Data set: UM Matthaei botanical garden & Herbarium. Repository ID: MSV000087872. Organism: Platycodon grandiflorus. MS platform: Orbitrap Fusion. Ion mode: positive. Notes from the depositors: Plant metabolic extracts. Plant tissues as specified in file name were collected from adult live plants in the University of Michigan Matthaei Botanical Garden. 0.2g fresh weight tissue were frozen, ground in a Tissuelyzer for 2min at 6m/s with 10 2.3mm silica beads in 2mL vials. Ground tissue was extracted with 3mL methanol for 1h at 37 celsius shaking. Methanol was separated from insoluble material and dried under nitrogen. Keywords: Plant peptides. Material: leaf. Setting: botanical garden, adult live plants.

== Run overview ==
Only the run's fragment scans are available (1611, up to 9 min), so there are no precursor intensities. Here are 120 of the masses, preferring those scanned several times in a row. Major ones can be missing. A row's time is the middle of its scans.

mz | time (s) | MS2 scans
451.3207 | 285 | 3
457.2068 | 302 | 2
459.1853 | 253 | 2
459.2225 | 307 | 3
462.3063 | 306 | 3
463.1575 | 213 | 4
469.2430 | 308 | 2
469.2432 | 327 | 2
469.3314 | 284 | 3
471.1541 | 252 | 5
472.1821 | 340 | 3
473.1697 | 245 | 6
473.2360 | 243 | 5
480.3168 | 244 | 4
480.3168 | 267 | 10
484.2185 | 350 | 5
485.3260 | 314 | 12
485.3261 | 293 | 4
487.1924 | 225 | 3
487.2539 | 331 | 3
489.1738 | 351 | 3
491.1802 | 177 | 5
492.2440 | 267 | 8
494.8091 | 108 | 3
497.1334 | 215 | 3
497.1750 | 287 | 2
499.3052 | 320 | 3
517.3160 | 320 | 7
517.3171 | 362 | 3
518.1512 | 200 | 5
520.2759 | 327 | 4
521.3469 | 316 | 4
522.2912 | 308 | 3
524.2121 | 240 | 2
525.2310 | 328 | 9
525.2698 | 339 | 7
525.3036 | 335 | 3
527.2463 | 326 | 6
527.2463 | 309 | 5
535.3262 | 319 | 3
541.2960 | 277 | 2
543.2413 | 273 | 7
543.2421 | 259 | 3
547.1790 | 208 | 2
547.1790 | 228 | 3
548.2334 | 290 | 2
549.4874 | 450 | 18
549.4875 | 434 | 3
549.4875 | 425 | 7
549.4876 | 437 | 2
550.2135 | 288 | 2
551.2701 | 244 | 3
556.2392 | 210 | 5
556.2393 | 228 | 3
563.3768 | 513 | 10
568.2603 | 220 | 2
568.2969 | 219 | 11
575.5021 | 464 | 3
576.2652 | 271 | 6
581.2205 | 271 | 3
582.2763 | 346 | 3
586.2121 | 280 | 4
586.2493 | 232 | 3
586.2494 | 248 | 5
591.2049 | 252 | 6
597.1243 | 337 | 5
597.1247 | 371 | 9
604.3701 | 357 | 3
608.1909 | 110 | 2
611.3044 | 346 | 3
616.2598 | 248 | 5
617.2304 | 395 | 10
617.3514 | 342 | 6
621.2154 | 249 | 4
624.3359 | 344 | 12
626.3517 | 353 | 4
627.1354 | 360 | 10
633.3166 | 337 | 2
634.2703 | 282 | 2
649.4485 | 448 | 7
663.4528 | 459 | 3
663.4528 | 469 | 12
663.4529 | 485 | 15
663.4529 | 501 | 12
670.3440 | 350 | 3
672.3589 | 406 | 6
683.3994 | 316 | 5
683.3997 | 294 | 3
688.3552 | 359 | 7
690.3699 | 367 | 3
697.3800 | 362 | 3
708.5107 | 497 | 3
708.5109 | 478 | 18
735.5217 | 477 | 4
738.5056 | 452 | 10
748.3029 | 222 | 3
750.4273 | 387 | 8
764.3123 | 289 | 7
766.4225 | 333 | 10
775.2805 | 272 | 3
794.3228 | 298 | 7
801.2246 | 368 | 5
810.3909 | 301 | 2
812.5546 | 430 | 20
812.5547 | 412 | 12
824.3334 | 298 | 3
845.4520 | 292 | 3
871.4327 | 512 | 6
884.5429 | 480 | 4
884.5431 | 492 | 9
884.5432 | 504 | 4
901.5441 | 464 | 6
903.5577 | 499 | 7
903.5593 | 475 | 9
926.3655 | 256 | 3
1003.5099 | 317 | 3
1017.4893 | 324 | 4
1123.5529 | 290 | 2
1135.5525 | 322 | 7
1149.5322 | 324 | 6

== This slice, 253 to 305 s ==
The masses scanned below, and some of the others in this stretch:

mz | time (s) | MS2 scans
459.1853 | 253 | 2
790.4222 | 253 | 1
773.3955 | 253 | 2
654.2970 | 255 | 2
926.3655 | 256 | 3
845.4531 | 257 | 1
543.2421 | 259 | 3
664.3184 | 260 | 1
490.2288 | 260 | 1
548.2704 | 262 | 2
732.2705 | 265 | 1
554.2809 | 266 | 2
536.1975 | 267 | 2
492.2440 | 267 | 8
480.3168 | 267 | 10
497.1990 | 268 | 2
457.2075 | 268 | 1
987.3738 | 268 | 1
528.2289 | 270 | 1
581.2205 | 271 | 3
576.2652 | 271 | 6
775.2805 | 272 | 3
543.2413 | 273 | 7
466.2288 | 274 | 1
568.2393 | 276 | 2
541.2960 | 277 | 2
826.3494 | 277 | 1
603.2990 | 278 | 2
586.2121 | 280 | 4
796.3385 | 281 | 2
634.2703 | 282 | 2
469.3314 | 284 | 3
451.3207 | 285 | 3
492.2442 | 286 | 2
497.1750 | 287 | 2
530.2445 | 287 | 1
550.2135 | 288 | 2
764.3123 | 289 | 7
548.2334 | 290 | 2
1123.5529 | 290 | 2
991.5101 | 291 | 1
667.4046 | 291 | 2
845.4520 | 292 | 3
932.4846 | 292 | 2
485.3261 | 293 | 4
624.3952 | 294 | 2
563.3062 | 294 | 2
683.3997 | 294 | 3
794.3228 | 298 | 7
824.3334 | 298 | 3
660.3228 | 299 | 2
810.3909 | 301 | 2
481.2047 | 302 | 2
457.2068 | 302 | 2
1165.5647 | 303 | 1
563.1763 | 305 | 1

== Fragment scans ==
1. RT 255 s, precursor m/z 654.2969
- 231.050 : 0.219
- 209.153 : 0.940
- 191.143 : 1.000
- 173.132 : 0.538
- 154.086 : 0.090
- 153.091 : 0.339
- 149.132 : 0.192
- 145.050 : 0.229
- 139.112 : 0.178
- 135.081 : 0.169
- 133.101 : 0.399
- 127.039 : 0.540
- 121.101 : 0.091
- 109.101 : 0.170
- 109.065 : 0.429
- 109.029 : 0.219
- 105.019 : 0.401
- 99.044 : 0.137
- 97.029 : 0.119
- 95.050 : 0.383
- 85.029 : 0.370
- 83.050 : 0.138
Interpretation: Likely formula C28H44O16 ([M+NH4]+, ion C28H48NO16+).
Annotated peaks:
  m/z 231.050 C9H11O7+
  m/z 209.153 C13H21O2+
  m/z 191.143 C13H19O+
  m/z 173.132 C13H17+
  m/z 154.086 C8H12NO2+
  m/z 153.091 C9H13O2+
  m/z 149.132 C11H17+
  m/z 145.050 C6H9O4+
  m/z 139.112 C9H15O+
  m/z 135.081 C9H11O+
  m/z 133.101 C10H13+
  m/z 127.039 C6H7O3+
  m/z 121.101 C9H13+
  m/z 109.101 C8H13+
  m/z 109.065 C7H9O+
  m/z 109.029 C6H5O2+
  m/z 105.019 C3H5O4+
  m/z 99.044 C5H7O2+
  m/z 97.029 C5H5O2+
  m/z 95.050 C6H7O+
  m/z 85.029 C4H5O2+
  m/z 83.050 C5H7O+

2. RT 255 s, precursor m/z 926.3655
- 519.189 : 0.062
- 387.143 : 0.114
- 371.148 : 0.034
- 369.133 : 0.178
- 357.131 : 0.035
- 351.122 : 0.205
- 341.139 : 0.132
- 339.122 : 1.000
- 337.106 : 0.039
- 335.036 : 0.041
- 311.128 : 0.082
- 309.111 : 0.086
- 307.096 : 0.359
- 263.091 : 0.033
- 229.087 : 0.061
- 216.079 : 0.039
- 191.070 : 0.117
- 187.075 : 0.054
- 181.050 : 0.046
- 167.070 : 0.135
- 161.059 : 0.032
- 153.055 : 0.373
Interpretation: Ion formula probably C43H60NO21+.
Annotated peaks:
  m/z 387.143 C21H23O7+
  m/z 369.133 C21H21O6+
  m/z 351.122 C21H19O5+
  m/z 341.139 C20H21O5+
  m/z 339.122 C20H19O5+
  m/z 311.128 C19H19O4+
  m/z 309.111 C19H17O4+
  m/z 307.096 C19H15O4+
  m/z 229.087 C14H13O3+
  m/z 191.070 C11H11O3+
  m/z 187.075 C12H11O2+
  m/z 181.050 C9H9O4+
  m/z 167.070 C9H11O3+
  m/z 153.055 C8H9O3+

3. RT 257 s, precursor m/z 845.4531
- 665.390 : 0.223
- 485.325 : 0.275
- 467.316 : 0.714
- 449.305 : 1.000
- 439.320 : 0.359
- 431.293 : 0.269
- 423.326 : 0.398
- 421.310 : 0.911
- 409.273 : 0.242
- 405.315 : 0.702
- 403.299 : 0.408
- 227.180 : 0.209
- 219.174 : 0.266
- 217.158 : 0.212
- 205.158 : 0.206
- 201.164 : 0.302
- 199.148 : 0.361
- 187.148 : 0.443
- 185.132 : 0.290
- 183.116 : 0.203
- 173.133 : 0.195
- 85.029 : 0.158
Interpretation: Likely formula C42H68O17 ([M+H]+, ion C42H69O17+).
Annotated peaks:
  m/z 665.390 C36H57O11+ loss of C6H12O6
  m/z 485.325 C30H45O5+
  m/z 467.316 C30H43O4+
  m/z 449.305 C30H41O3+
  m/z 439.320 C29H43O3+
  m/z 431.293 C30H39O2+
  m/z 423.326 C29H43O2+
  m/z 421.310 C29H41O2+
  m/z 409.273 C27H37O3+
  m/z 405.315 C29H41O+
  m/z 403.299 C29H39O+
  m/z 227.180 C17H23+
  m/z 219.174 C15H23O+
  m/z 217.158 C15H21O+
  m/z 205.158 C14H21O+
  m/z 201.164 C15H21+
  m/z 199.148 C15H19+
  m/z 187.148 C14H19+
  m/z 185.132 C14H17+
  m/z 183.116 C14H15+
  m/z 173.133 C13H17+
  m/z 85.029 C4H5O2+

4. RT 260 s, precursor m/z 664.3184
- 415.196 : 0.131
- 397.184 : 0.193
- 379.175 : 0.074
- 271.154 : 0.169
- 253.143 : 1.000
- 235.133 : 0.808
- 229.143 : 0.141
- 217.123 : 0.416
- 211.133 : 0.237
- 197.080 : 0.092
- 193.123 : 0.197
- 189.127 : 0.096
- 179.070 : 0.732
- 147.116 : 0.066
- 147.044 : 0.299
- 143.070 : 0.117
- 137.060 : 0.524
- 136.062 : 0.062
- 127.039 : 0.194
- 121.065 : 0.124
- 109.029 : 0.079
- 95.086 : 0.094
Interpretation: Candidate ion formulas, none certain: C30H50NO15+ 0.62. The first would be C30H46O15 as [M+NH4]+. Under C30H50NO15+: assigned ions: 415.196 C20H31O9+, 397.184 C20H29O8+, 379.175 C20H27O7+, 271.154 C14H23O5+, 253.143 C14H21O4+, 235.133 C14H19O3+, 229.143 C12H21O4+, 217.123 C14H17O2+, 211.133 C12H19O3+, 197.080 C10H13O4+, 193.123 C12H17O2+, 189.127 C13H17O+, 179.070 C10H11O3+, 147.116 C11H15+, 147.044 C9H7O2+, 143.070 C7H11O3+, 137.060 C8H9O2+, 127.039 C6H7O3+, 121.065 C8H9O+, 109.029 C6H5O2+, 95.086 C7H11+.

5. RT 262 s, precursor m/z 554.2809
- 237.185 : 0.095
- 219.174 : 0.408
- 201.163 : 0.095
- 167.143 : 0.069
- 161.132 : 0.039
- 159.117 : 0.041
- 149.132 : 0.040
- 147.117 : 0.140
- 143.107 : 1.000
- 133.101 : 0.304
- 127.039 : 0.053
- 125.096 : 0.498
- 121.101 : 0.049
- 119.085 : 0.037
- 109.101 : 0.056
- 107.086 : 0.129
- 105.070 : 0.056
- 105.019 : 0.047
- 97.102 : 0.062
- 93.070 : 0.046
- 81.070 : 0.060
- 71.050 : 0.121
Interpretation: Likely formula C24H40O13 ([M+NH4]+, ion C24H44NO13+).
Annotated peaks:
  m/z 237.185 C15H25O2+
  m/z 219.174 C15H23O+
  m/z 201.163 C15H21+
  m/z 167.143 C11H19O+
  m/z 159.117 C12H15+
  m/z 147.117 C11H15+
  m/z 143.107 C8H15O2+
  m/z 133.101 C10H13+
  m/z 127.039 C6H7O3+
  m/z 125.096 C8H13O+
  m/z 121.101 C9H13+
  m/z 109.101 C8H13+
  m/z 107.086 C8H11+
  m/z 105.070 C8H9+
  m/z 105.019 C3H5O4+
  m/z 97.102 C7H13+
  m/z 93.070 C7H9+
  m/z 81.070 C6H9+
  m/z 71.050 C4H7O+

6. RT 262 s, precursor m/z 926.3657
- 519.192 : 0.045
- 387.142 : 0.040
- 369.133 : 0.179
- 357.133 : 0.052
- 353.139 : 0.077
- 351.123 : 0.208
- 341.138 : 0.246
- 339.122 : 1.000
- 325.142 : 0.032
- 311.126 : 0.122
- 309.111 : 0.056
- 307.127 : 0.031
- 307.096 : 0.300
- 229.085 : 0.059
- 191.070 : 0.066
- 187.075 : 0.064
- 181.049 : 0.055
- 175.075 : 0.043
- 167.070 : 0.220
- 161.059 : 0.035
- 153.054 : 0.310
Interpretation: Ion formula probably C43H60NO21+.
Annotated peaks:
  m/z 519.192 C19H35O16+
  m/z 369.133 C21H21O6+
  m/z 357.133 C20H21O6+
  m/z 353.139 C21H21O5+
  m/z 351.123 C21H19O5+
  m/z 341.138 C20H21O5+
  m/z 339.122 C20H19O5+
  m/z 311.126 C19H19O4+
  m/z 309.111 C19H17O4+
  m/z 307.096 C19H15O4+
  m/z 229.085 C14H13O3+
  m/z 191.070 C11H11O3+
  m/z 187.075 C12H11O2+
  m/z 181.049 C9H9O4+
  m/z 175.075 C11H11O2+
  m/z 167.070 C9H11O3+
  m/z 153.054 C8H9O3+

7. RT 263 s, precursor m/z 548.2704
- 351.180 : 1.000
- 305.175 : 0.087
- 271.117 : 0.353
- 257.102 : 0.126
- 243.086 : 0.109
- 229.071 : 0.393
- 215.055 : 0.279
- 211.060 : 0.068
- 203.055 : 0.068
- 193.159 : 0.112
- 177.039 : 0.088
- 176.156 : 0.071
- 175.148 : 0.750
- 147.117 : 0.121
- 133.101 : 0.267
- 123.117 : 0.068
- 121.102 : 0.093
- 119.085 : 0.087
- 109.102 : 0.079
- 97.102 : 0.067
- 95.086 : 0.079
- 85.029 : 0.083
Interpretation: Likely formula C25H38O12 ([M+NH4]+, ion C25H42NO12+).
Annotated peaks:
  m/z 351.180 C19H27O6+ loss of C6H15NO6
  m/z 305.175 C18H25O4+
  m/z 271.117 C13H19O6+
  m/z 257.102 C12H17O6+
  m/z 243.086 C11H15O6+
  m/z 229.071 C10H13O6+
  m/z 215.055 C9H11O6+
  m/z 211.060 C10H11O5+
  m/z 203.055 C8H11O6+
  m/z 193.159 C13H21O+
  m/z 177.039 C6H9O6+
  m/z 175.148 C13H19+
  m/z 147.117 C11H15+
  m/z 133.101 C10H13+
  m/z 123.117 C9H15+
  m/z 121.102 C9H13+
  m/z 119.085 C9H11+
  m/z 109.102 C8H13+
  m/z 97.102 C7H13+
  m/z 95.086 C7H11+
  m/z 85.029 C4H5O2+

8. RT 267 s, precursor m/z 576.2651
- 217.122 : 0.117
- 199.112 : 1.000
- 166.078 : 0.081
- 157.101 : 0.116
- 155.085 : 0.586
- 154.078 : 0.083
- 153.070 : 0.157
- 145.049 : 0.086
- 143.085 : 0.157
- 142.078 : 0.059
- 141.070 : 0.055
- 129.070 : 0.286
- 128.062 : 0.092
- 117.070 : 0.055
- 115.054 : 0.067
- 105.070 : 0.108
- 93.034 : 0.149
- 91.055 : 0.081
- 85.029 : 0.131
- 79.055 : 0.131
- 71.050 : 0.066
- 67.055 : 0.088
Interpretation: Likely formula C26H38O13 ([M+NH4]+, ion C26H42NO13+). Class: Fatty Acyls.
Ranked candidates for C26H38O13 [M+NH4]+:
  OCC=CC#CC#CC=CC(CCCCO)OC1OC(CO)C(O)C(O)C1OC1OC(CO)C(O)C(O)C1O: 0.10
  CC=CC#CC#CC(O)C(C=CCCCO)OC1OC(COC2OC(CO)C(O)C(O)C2O)C(O)C(O)C1O: 0.07
  OCCCCC(C=CC#CC#CC=CCOC1OC(CO)C(O)C(O)C1O)OC1OC(CO)C(O)C(O)C1O: 0.04
  something else: 0.79
Annotated peaks:
  m/z 217.122 C14H17O2+
  m/z 199.112 C14H15O+
  m/z 157.101 C12H13+
  m/z 155.085 C12H11+
  m/z 153.070 C12H9+
  m/z 145.049 C6H9O4+
  m/z 143.085 C11H11+
  m/z 141.070 C11H9+
  m/z 129.070 C10H9+
  m/z 117.070 C9H9+
  m/z 115.054 C9H7+
  m/z 105.070 C8H9+
  m/z 93.034 C6H5O+
  m/z 91.055 C7H7+
  m/z 85.029 C4H5O2+
  m/z 79.055 C6H7+
  m/z 71.050 C4H7O+
  m/z 67.055 C5H7+

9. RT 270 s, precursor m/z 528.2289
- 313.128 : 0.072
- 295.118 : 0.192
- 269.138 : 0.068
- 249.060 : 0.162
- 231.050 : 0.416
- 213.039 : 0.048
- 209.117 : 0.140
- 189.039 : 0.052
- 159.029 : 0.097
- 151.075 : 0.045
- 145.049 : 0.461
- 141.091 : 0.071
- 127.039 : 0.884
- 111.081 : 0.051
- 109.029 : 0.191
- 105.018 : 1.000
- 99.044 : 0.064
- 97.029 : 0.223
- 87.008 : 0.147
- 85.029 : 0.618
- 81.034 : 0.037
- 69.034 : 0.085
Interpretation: Likely formula C21H34O14 ([M+NH4]+, ion C21H38NO14+).
Annotated peaks:
  m/z 269.138 C14H21O5+
  m/z 249.060 C9H13O8+
  m/z 231.050 C9H11O7+
  m/z 213.039 C9H9O6+
  m/z 209.117 C12H17O3+
  m/z 189.039 C7H9O6+
  m/z 159.029 C6H7O5+
  m/z 151.075 C9H11O2+
  m/z 145.049 C6H9O4+
  m/z 141.091 C8H13O2+
  m/z 127.039 C6H7O3+
  m/z 111.081 C7H11O+
  m/z 109.029 C6H5O2+
  m/z 105.018 C3H5O4+
  m/z 99.044 C5H7O2+
  m/z 97.029 C5H5O2+
  m/z 87.008 C3H3O3+
  m/z 85.029 C4H5O2+
  m/z 69.034 C4H5O+

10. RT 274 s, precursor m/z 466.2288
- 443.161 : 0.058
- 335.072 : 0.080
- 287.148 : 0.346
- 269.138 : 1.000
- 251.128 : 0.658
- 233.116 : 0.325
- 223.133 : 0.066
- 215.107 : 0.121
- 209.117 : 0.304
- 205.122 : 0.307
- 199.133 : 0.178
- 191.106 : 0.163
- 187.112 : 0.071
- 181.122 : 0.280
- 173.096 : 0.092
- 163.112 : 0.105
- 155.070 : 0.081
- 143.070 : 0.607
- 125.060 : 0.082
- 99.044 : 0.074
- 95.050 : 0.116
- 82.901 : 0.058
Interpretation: Likely formula C20H32O11 ([M+NH4]+, ion C20H36NO11+).
Annotated peaks:
  m/z 287.148 C14H23O6+ loss of C6H13NO5
  m/z 269.138 C14H21O5+ loss of C6H15NO6
  m/z 251.128 C14H19O4+
  m/z 233.116 C14H17O3+
  m/z 223.133 C13H19O3+
  m/z 215.107 C14H15O2+
  m/z 209.117 C12H17O3+
  m/z 205.122 C13H17O2+
  m/z 199.133 C11H19O3+
  m/z 191.106 C12H15O2+
  m/z 187.112 C13H15O+
  m/z 181.122 C11H17O2+
  m/z 173.096 C12H13O+
  m/z 163.112 C11H15O+
  m/z 155.070 C8H11O3+
  m/z 143.070 C7H11O3+
  m/z 125.060 C7H9O2+
  m/z 99.044 C5H7O2+
  m/z 95.050 C6H7O+

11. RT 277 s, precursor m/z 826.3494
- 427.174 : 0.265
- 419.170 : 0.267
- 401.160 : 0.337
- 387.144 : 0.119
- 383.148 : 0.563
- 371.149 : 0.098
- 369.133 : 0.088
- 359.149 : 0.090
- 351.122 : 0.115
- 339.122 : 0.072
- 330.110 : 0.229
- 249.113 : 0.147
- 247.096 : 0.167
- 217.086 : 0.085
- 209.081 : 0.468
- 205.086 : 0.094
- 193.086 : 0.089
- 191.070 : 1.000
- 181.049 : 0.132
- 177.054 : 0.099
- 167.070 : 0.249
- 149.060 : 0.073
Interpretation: Likely formula C39H52O18 ([M+NH4]+, ion C39H56NO18+).
Annotated peaks:
  m/z 427.174 C24H27O7+
  m/z 419.170 C22H27O8+
  m/z 401.160 C22H25O7+
  m/z 387.144 C21H23O7+
  m/z 383.148 C22H23O6+
  m/z 371.149 C21H23O6+
  m/z 369.133 C21H21O6+
  m/z 359.149 C20H23O6+
  m/z 351.122 C21H19O5+
  m/z 339.122 C20H19O5+
  m/z 330.110 C18H18O6+•
  m/z 249.113 C14H17O4+
  m/z 247.096 C14H15O4+
  m/z 217.086 C13H13O3+
  m/z 209.081 C11H13O4+
  m/z 205.086 C12H13O3+
  m/z 193.086 C11H13O3+
  m/z 191.070 C11H11O3+
  m/z 181.049 C9H9O4+
  m/z 177.054 C10H9O3+
  m/z 167.070 C9H11O3+
  m/z 149.060 C9H9O2+

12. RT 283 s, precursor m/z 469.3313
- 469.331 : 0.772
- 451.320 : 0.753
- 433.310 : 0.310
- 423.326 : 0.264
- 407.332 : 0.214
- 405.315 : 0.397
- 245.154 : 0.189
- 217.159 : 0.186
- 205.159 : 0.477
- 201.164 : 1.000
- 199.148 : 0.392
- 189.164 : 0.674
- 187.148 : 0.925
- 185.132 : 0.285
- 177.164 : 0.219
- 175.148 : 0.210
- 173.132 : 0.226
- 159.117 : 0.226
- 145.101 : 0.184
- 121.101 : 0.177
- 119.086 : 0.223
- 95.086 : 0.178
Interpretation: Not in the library, but it fragments like Maslinic acid (CC1(C)CCC2(C(=O)O)CCC3(C)C(=CCC4C5(C)CC(O)C(O)C(C)(C)C5CCC43C)C2C1) offset by -4.0313 = -H4. So [M+H]+ of C30H44O4. The formula is firmer than the structure.
Annotated peaks:
  m/z 469.331 C30H45O4+ (precursor)
  m/z 433.310 C30H41O2+ loss of 2 H2O
  m/z 423.326 C29H43O2+ loss of CH2O2
  m/z 405.315 C29H41O+ loss of CH2O2 + H2O
  m/z 245.154 C16H21O2+
  m/z 205.159 C14H21O+
  m/z 201.164 C15H21+
  m/z 199.148 C15H19+
  m/z 189.164 C14H21+
  m/z 187.148 C14H19+
  m/z 185.132 C14H17+
  m/z 177.164 C13H21+
  m/z 175.148 C13H19+
  m/z 173.132 C13H17+
  m/z 159.117 C12H15+
  m/z 145.101 C11H13+
  m/z 121.101 C9H13+
  m/z 119.086 C9H11+
  m/z 95.086 C7H11+

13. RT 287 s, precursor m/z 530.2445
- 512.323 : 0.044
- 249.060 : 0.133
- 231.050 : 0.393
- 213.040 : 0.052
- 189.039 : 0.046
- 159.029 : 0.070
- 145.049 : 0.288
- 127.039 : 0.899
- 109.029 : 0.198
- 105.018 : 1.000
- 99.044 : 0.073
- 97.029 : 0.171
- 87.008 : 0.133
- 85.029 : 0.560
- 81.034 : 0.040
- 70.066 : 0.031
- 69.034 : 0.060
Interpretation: Likely formula C21H36O14 ([M+NH4]+, ion C21H40NO14+).
Annotated peaks:
  m/z 249.060 C9H13O8+
  m/z 231.050 C9H11O7+
  m/z 213.040 C9H9O6+
  m/z 189.039 C7H9O6+
  m/z 159.029 C6H7O5+
  m/z 145.049 C6H9O4+
  m/z 127.039 C6H7O3+
  m/z 109.029 C6H5O2+
  m/z 105.018 C3H5O4+
  m/z 99.044 C5H7O2+
  m/z 97.029 C5H5O2+
  m/z 87.008 C3H3O3+
  m/z 85.029 C4H5O2+
  m/z 81.034 C5H5O+
  m/z 69.034 C4H5O+

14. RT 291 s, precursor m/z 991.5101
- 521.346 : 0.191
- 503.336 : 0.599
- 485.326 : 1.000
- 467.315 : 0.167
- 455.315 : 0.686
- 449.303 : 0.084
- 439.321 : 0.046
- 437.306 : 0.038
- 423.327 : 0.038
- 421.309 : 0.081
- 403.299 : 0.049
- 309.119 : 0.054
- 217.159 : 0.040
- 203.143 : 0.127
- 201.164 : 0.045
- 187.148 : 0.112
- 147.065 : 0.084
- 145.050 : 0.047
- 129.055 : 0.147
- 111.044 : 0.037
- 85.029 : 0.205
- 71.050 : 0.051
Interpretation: Likely formula C48H78O21 ([M+H]+, ion C48H79O21+). Class: Prenol lipids.
Annotated peaks:
  m/z 503.336 C30H47O6+
  m/z 485.326 C30H45O5+
  m/z 467.315 C30H43O4+
  m/z 455.315 C29H43O4+
  m/z 449.303 C30H41O3+
  m/z 439.321 C29H43O3+
  m/z 421.309 C29H41O2+
  m/z 403.299 C29H39O+
  m/z 309.119 C12H21O9+
  m/z 203.143 C14H19O+
  m/z 201.164 C15H21+
  m/z 187.148 C14H19+
  m/z 147.065 C6H11O4+
  m/z 145.050 C6H9O4+
  m/z 129.055 C6H9O3+
  m/z 85.029 C4H5O2+
  m/z 71.050 C4H7O+

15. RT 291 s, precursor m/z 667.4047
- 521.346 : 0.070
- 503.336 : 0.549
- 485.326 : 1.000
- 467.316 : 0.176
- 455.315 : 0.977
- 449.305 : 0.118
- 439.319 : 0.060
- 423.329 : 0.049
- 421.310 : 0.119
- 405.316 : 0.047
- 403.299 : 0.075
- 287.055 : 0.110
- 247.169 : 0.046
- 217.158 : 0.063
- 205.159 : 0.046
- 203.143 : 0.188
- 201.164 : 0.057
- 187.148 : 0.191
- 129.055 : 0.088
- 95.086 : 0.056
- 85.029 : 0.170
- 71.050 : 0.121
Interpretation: Likely formula C36H58O11 ([M+H]+, ion C36H59O11+).
Annotated peaks:
  m/z 521.346 C30H49O7+ loss of C6H10O4
  m/z 503.336 C30H47O6+ loss of C6H12O5
  m/z 485.326 C30H45O5+ loss of C6H14O6
  m/z 455.315 C29H43O4+
  m/z 439.319 C29H43O3+
  m/z 287.055 C15H11O6+
  m/z 247.169 C16H23O2+
  m/z 217.158 C15H21O+
  m/z 205.159 C14H21O+
  m/z 203.143 C14H19O+
  m/z 201.164 C15H21+
  m/z 187.148 C14H19+
  m/z 129.055 C6H9O3+
  m/z 95.086 C7H11+
  m/z 85.029 C4H5O2+
  m/z 71.050 C4H7O+

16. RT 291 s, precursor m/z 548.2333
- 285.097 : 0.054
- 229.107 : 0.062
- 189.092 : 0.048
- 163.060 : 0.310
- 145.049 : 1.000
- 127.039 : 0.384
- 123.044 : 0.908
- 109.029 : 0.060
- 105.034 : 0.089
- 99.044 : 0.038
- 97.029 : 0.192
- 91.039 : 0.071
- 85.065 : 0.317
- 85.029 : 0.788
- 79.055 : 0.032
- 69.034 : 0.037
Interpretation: Likely formula C24H34O13 ([M+NH4]+, ion C24H38NO13+). Class: Fatty Acyls.
Annotated peaks:
  m/z 285.097 C13H17O7+
  m/z 229.107 C11H17O5+
  m/z 189.092 C12H13O2+
  m/z 163.060 C6H11O5+
  m/z 145.049 C6H9O4+
  m/z 127.039 C6H7O3+
  m/z 123.044 C7H7O2+
  m/z 109.029 C6H5O2+
  m/z 105.034 C7H5O+
  m/z 97.029 C5H5O2+
  m/z 91.039 C3H7O3+
  m/z 85.065 C5H9O+
  m/z 85.029 C4H5O2+

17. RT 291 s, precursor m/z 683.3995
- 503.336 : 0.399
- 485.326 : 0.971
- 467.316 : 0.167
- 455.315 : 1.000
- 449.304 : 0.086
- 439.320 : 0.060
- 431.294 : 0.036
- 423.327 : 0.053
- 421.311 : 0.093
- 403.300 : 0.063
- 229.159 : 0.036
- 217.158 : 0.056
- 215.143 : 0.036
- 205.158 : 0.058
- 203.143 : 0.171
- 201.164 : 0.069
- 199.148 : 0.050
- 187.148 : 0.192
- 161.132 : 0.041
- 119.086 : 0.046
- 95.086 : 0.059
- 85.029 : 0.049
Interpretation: Likely formula C36H58O12 ([M+H]+, ion C36H59O12+).
Annotated peaks:
  m/z 503.336 C30H47O6+ loss of C6H12O6
  m/z 485.326 C30H45O5+ loss of C6H14O7
  m/z 455.315 C29H43O4+
  m/z 439.320 C29H43O3+
  m/z 423.327 C29H43O2+
  m/z 217.158 C15H21O+
  m/z 205.158 C14H21O+
  m/z 203.143 C14H19O+
  m/z 201.164 C15H21+
  m/z 199.148 C15H19+
  m/z 187.148 C14H19+
  m/z 161.132 C12H17+
  m/z 119.086 C9H11+
  m/z 95.086 C7H11+
  m/z 85.029 C4H5O2+

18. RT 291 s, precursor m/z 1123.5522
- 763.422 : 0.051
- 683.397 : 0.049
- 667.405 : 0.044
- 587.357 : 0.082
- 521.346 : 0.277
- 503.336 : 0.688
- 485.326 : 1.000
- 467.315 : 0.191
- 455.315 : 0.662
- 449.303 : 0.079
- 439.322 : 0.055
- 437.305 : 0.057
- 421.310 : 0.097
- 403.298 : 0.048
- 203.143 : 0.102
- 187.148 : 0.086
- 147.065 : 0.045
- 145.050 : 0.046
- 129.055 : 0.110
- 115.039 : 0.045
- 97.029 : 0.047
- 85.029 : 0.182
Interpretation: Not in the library, but it fragments like Deapi-platycodin D3 (CC1OC(OC2C(OC(=O)C34CCC(C)(C)CC3C3=CCC5C6(C)CC(O)C(OC7OC(COC8OC(CO)C(O)C(O)C8O)C(O)C(O)C7O)C(CO)(CO)C6CCC5(C)C3(C)CC4O)OCC(O)C2O)C(O)C(O)C1OC1OCC(O)C(O)C1O) offset by -132.0423 = -C5H8O4. So [M+H]+ of C53H86O25. The scaffold is a hypothesis.
Annotated peaks:
  m/z 667.405 C36H59O11+
  m/z 503.336 C30H47O6+
  m/z 485.326 C30H45O5+
  m/z 467.315 C30H43O4+
  m/z 455.315 C29H43O4+
  m/z 147.065 C6H11O4+
  m/z 145.050 C6H9O4+
  m/z 129.055 C6H9O3+
  m/z 115.039 C5H7O3+
  m/z 97.029 C5H5O2+
  m/z 85.029 C4H5O2+

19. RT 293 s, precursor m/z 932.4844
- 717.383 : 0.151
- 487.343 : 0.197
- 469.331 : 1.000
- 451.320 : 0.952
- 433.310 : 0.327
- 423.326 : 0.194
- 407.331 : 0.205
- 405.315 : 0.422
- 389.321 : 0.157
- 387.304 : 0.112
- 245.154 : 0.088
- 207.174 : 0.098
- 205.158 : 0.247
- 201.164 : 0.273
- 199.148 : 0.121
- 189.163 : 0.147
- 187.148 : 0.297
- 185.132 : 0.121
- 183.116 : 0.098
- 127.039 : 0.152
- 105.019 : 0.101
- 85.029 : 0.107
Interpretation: Likely formula C45H70O19 ([M+NH4]+, ion C45H74NO19+).
Annotated peaks:
  m/z 487.343 C30H47O5+
  m/z 469.331 C30H45O4+
  m/z 451.320 C30H43O3+
  m/z 433.310 C30H41O2+
  m/z 423.326 C29H43O2+
  m/z 407.331 C29H43O+
  m/z 405.315 C29H41O+
  m/z 389.321 C29H41+
  m/z 387.304 C29H39+
  m/z 245.154 C16H21O2+
  m/z 207.174 C14H23O+
  m/z 205.158 C14H21O+
  m/z 201.164 C15H21+
  m/z 199.148 C15H19+
  m/z 189.163 C14H21+
  m/z 187.148 C14H19+
  m/z 185.132 C14H17+
  m/z 183.116 C14H15+
  m/z 127.039 C6H7O3+
  m/z 105.019 C3H5O4+
  m/z 85.029 C4H5O2+

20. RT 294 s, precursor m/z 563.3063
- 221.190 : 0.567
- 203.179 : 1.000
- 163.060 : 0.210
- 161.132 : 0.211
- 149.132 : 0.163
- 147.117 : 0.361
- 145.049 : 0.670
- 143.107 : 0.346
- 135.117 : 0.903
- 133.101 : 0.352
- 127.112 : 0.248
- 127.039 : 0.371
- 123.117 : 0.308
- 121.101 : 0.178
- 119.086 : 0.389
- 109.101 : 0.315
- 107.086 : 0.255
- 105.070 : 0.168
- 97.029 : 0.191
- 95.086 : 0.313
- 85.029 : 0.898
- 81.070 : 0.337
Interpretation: Composition C27H47O12+; not identified further.
Annotated peaks:
  m/z 221.190 C15H25O+
  m/z 203.179 C15H23+
  m/z 163.060 C6H11O5+
  m/z 161.132 C12H17+
  m/z 149.132 C11H17+
  m/z 147.117 C11H15+
  m/z 145.049 C6H9O4+
  m/z 143.107 C8H15O2+
  m/z 135.117 C10H15+
  m/z 133.101 C10H13+
  m/z 127.112 C8H15O+
  m/z 127.039 C6H7O3+
  m/z 123.117 C9H15+
  m/z 121.101 C9H13+
  m/z 119.086 C9H11+
  m/z 109.101 C8H13+
  m/z 107.086 C8H11+
  m/z 105.070 C8H9+
  m/z 97.029 C5H5O2+
  m/z 95.086 C7H11+
  m/z 85.029 C4H5O2+
  m/z 81.070 C6H9+

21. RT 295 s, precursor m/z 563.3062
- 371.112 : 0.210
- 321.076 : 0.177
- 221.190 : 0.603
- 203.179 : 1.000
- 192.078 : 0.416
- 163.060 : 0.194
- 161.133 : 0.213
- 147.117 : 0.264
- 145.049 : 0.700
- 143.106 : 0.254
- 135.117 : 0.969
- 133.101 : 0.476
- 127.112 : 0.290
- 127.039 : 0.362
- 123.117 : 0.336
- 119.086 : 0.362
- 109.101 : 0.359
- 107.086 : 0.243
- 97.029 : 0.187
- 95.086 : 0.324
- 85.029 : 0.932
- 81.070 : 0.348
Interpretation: Composition C27H47O12+; not identified further.
Annotated peaks:
  m/z 221.190 C15H25O+
  m/z 203.179 C15H23+
  m/z 192.078 C11H12O3+•
  m/z 163.060 C6H11O5+
  m/z 161.133 C12H17+
  m/z 147.117 C11H15+
  m/z 145.049 C6H9O4+
  m/z 143.106 C8H15O2+
  m/z 135.117 C10H15+
  m/z 133.101 C10H13+
  m/z 127.112 C8H15O+
  m/z 127.039 C6H7O3+
  m/z 123.117 C9H15+
  m/z 119.086 C9H11+
  m/z 109.101 C8H13+
  m/z 107.086 C8H11+
  m/z 97.029 C5H5O2+
  m/z 95.086 C7H11+
  m/z 85.029 C4H5O2+
  m/z 81.070 C6H9+

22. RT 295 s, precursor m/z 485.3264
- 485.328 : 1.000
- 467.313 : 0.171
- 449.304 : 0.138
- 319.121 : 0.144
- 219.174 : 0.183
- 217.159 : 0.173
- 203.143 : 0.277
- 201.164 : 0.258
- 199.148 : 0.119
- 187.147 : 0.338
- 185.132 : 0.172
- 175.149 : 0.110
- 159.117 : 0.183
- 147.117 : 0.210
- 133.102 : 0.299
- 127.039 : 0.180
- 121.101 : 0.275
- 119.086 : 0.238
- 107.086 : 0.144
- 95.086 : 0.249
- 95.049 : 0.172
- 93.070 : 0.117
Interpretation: Composition C30H45O5+; not identified further.
Annotated peaks:
  m/z 485.328 C30H45O5+ (precursor)
  m/z 467.313 C30H43O4+ loss of H2O
  m/z 449.304 C30H41O3+ loss of 2 H2O
  m/z 219.174 C15H23O+
  m/z 217.159 C15H21O+
  m/z 203.143 C14H19O+
  m/z 201.164 C15H21+
  m/z 199.148 C15H19+
  m/z 187.147 C14H19+
  m/z 185.132 C14H17+
  m/z 175.149 C13H19+
  m/z 159.117 C12H15+
  m/z 147.117 C11H15+
  m/z 133.102 C10H13+
  m/z 127.039 C6H7O3+
  m/z 121.101 C9H13+
  m/z 119.086 C9H11+
  m/z 107.086 C8H11+
  m/z 95.086 C7H11+
  m/z 95.049 C6H7O+
  m/z 93.070 C7H9+

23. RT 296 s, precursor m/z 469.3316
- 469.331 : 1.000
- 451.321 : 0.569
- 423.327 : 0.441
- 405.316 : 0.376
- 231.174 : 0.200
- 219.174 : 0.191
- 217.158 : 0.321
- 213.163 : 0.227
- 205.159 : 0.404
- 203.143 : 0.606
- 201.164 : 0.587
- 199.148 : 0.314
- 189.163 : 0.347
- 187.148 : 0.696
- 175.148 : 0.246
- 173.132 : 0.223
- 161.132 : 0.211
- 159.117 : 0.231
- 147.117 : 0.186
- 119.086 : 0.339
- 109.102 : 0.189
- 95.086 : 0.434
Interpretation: Composition C30H45O4+; not identified further. Class: Prenol lipids.
Annotated peaks:
  m/z 469.331 C30H45O4+ (precursor)
  m/z 451.321 C30H43O3+ loss of H2O
  m/z 423.327 C29H43O2+ loss of CH2O2
  m/z 405.316 C29H41O+ loss of CH2O2 + H2O
  m/z 231.174 C16H23O+
  m/z 219.174 C15H23O+
  m/z 217.158 C15H21O+
  m/z 213.163 C16H21+
  m/z 205.159 C14H21O+
  m/z 203.143 C14H19O+
  m/z 201.164 C15H21+
  m/z 199.148 C15H19+
  m/z 189.163 C14H21+
  m/z 187.148 C14H19+
  m/z 175.148 C13H19+
  m/z 173.132 C13H17+
  m/z 161.132 C12H17+
  m/z 159.117 C12H15+
  m/z 147.117 C11H15+
  m/z 119.086 C9H11+
  m/z 109.102 C8H13+
  m/z 95.086 C7H11+

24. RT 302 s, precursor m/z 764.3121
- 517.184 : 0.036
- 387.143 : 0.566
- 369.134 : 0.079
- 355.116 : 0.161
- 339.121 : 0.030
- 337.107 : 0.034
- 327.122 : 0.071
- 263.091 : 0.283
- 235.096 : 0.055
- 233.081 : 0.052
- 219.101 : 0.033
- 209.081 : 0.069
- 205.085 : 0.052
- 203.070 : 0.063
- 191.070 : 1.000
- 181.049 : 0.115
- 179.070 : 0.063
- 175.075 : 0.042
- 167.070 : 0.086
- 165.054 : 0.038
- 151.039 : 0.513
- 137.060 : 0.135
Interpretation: [M+NH4]+ of C37H46O16; a weak lead is COc1cc(C2OC(c3cc(OC)c(OC(CO)C(O)c4ccc(OC5OC(CO)C(O)C(O)C5O)c(OC)c4)c(OC)c3)C3COCC23)ccc1O or something close to it. Class: Lignan glycosides.
Annotated peaks:
  m/z 387.143 C21H23O7+
  m/z 369.134 C21H21O6+
  m/z 355.116 C20H19O6+
  m/z 327.122 C19H19O5+
  m/z 263.091 C14H15O5+
  m/z 235.096 C13H15O4+
  m/z 233.081 C13H13O4+
  m/z 209.081 C11H13O4+
  m/z 205.085 C12H13O3+
  m/z 203.070 C12H11O3+
  m/z 191.070 C11H11O3+
  m/z 181.049 C9H9O4+
  m/z 179.070 C10H11O3+
  m/z 175.075 C11H11O2+
  m/z 167.070 C9H11O3+
  m/z 151.039 C8H7O3+
  m/z 137.060 C8H9O2+

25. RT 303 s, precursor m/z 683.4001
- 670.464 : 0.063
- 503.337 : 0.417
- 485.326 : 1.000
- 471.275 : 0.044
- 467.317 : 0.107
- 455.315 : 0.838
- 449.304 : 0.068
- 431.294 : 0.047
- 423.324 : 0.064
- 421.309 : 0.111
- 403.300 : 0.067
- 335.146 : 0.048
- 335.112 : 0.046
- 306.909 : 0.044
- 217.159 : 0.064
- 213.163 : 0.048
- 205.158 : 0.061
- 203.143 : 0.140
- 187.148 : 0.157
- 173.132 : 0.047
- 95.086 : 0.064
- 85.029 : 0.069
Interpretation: Likely formula C36H58O12 ([M+H]+, ion C36H59O12+).
Annotated peaks:
  m/z 503.337 C30H47O6+ loss of C6H12O6
  m/z 485.326 C30H45O5+ loss of C6H14O7
  m/z 455.315 C29H43O4+
  m/z 423.324 C29H43O2+
  m/z 335.112 C17H19O7+
  m/z 217.159 C15H21O+
  m/z 213.163 C16H21+
  m/z 205.158 C14H21O+
  m/z 203.143 C14H19O+
  m/z 187.148 C14H19+
  m/z 173.132 C13H17+
  m/z 95.086 C7H11+
  m/z 85.029 C4H5O2+

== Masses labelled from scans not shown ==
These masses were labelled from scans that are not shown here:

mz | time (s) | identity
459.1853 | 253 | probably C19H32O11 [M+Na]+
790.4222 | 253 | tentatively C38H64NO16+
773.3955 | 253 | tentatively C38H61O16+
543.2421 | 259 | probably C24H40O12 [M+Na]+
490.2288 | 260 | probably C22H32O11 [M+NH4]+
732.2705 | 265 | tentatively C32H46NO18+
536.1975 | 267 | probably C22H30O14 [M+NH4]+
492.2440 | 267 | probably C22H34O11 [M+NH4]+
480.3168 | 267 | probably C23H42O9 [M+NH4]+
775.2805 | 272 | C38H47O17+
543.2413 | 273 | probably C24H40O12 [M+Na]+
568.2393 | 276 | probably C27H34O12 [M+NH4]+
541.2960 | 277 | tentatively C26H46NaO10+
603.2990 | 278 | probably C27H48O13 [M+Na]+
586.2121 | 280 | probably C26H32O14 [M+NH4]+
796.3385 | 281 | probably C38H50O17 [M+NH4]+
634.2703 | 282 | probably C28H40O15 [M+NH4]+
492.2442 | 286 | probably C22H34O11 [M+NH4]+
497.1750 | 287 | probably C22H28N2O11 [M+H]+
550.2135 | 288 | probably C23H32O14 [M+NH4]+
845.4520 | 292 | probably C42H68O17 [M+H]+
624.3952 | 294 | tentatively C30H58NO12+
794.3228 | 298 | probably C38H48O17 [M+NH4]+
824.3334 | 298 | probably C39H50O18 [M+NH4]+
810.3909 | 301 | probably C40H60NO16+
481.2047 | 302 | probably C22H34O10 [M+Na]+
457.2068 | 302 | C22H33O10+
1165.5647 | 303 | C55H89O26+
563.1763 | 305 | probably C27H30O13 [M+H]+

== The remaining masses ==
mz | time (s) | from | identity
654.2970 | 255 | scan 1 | probably C28H44O16 [M+NH4]+
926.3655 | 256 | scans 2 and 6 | tentatively C43H60NO21+
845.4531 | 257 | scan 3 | probably C42H68O17 [M+H]+
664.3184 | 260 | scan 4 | unlabelled
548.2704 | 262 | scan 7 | probably C25H38O12 [M+NH4]+
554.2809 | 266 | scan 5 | probably C24H40O13 [M+NH4]+
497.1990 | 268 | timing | probably [M+Na]+ of the molecule that gives 492.2440 (C22H34O11)
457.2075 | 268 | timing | probably [M+H-H2O]+ of the molecule that gives 492.2440 (C22H34O11)
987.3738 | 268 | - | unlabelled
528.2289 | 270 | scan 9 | probably C21H34O14 [M+NH4]+
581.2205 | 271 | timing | probably [M+Na]+ of the molecule that gives 576.2652 (C26H38O13)
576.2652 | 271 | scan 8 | probably C26H38O13 [M+NH4]+
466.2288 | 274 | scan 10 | probably C20H32O11 [M+NH4]+
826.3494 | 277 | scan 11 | probably C39H52O18 [M+NH4]+
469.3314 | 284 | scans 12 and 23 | probably C30H44O4 [M+H]+
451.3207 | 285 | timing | probably [M+H-H2O]+ of the molecule that gives 469.3314 (C30H44O4)
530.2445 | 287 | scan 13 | probably C21H36O14 [M+NH4]+
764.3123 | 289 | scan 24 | tentatively COc1cc(C2OC(c3cc(OC)c(OC(CO)C(O)c4ccc(OC5OC(CO)C(O)C(O)C5O)c(OC)c4)c(OC)c3)C3COCC23)ccc1O or an isomer, C37H46O16 [M+NH4]+
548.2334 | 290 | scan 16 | probably C24H34O13 [M+NH4]+
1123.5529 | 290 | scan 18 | probably C53H86O25 [M+H]+
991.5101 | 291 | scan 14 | probably C48H78O21 [M+H]+
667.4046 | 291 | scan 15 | probably C36H58O11 [M+H]+
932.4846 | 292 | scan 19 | probably C45H70O19 [M+NH4]+
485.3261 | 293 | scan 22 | C30H45O5+
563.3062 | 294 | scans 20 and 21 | C27H47O12+
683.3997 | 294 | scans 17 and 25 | probably C36H58O12 [M+H]+
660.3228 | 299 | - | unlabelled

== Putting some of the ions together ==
- At 267 s, 3 masses probably come from one molecule, C22H34O11: 492.2440 [M+NH4]+, 497.1990 [M+Na]+ and 457.2075 [M+H-H2O]+.
- At 271 s, 2 masses probably come from one molecule, C26H38O13: 576.2652 [M+NH4]+ and 581.2205 [M+Na]+.
- At 284 s, 2 masses probably come from one molecule, C30H44O4: 469.3314 [M+H]+ and 451.3207 [M+H-H2O]+.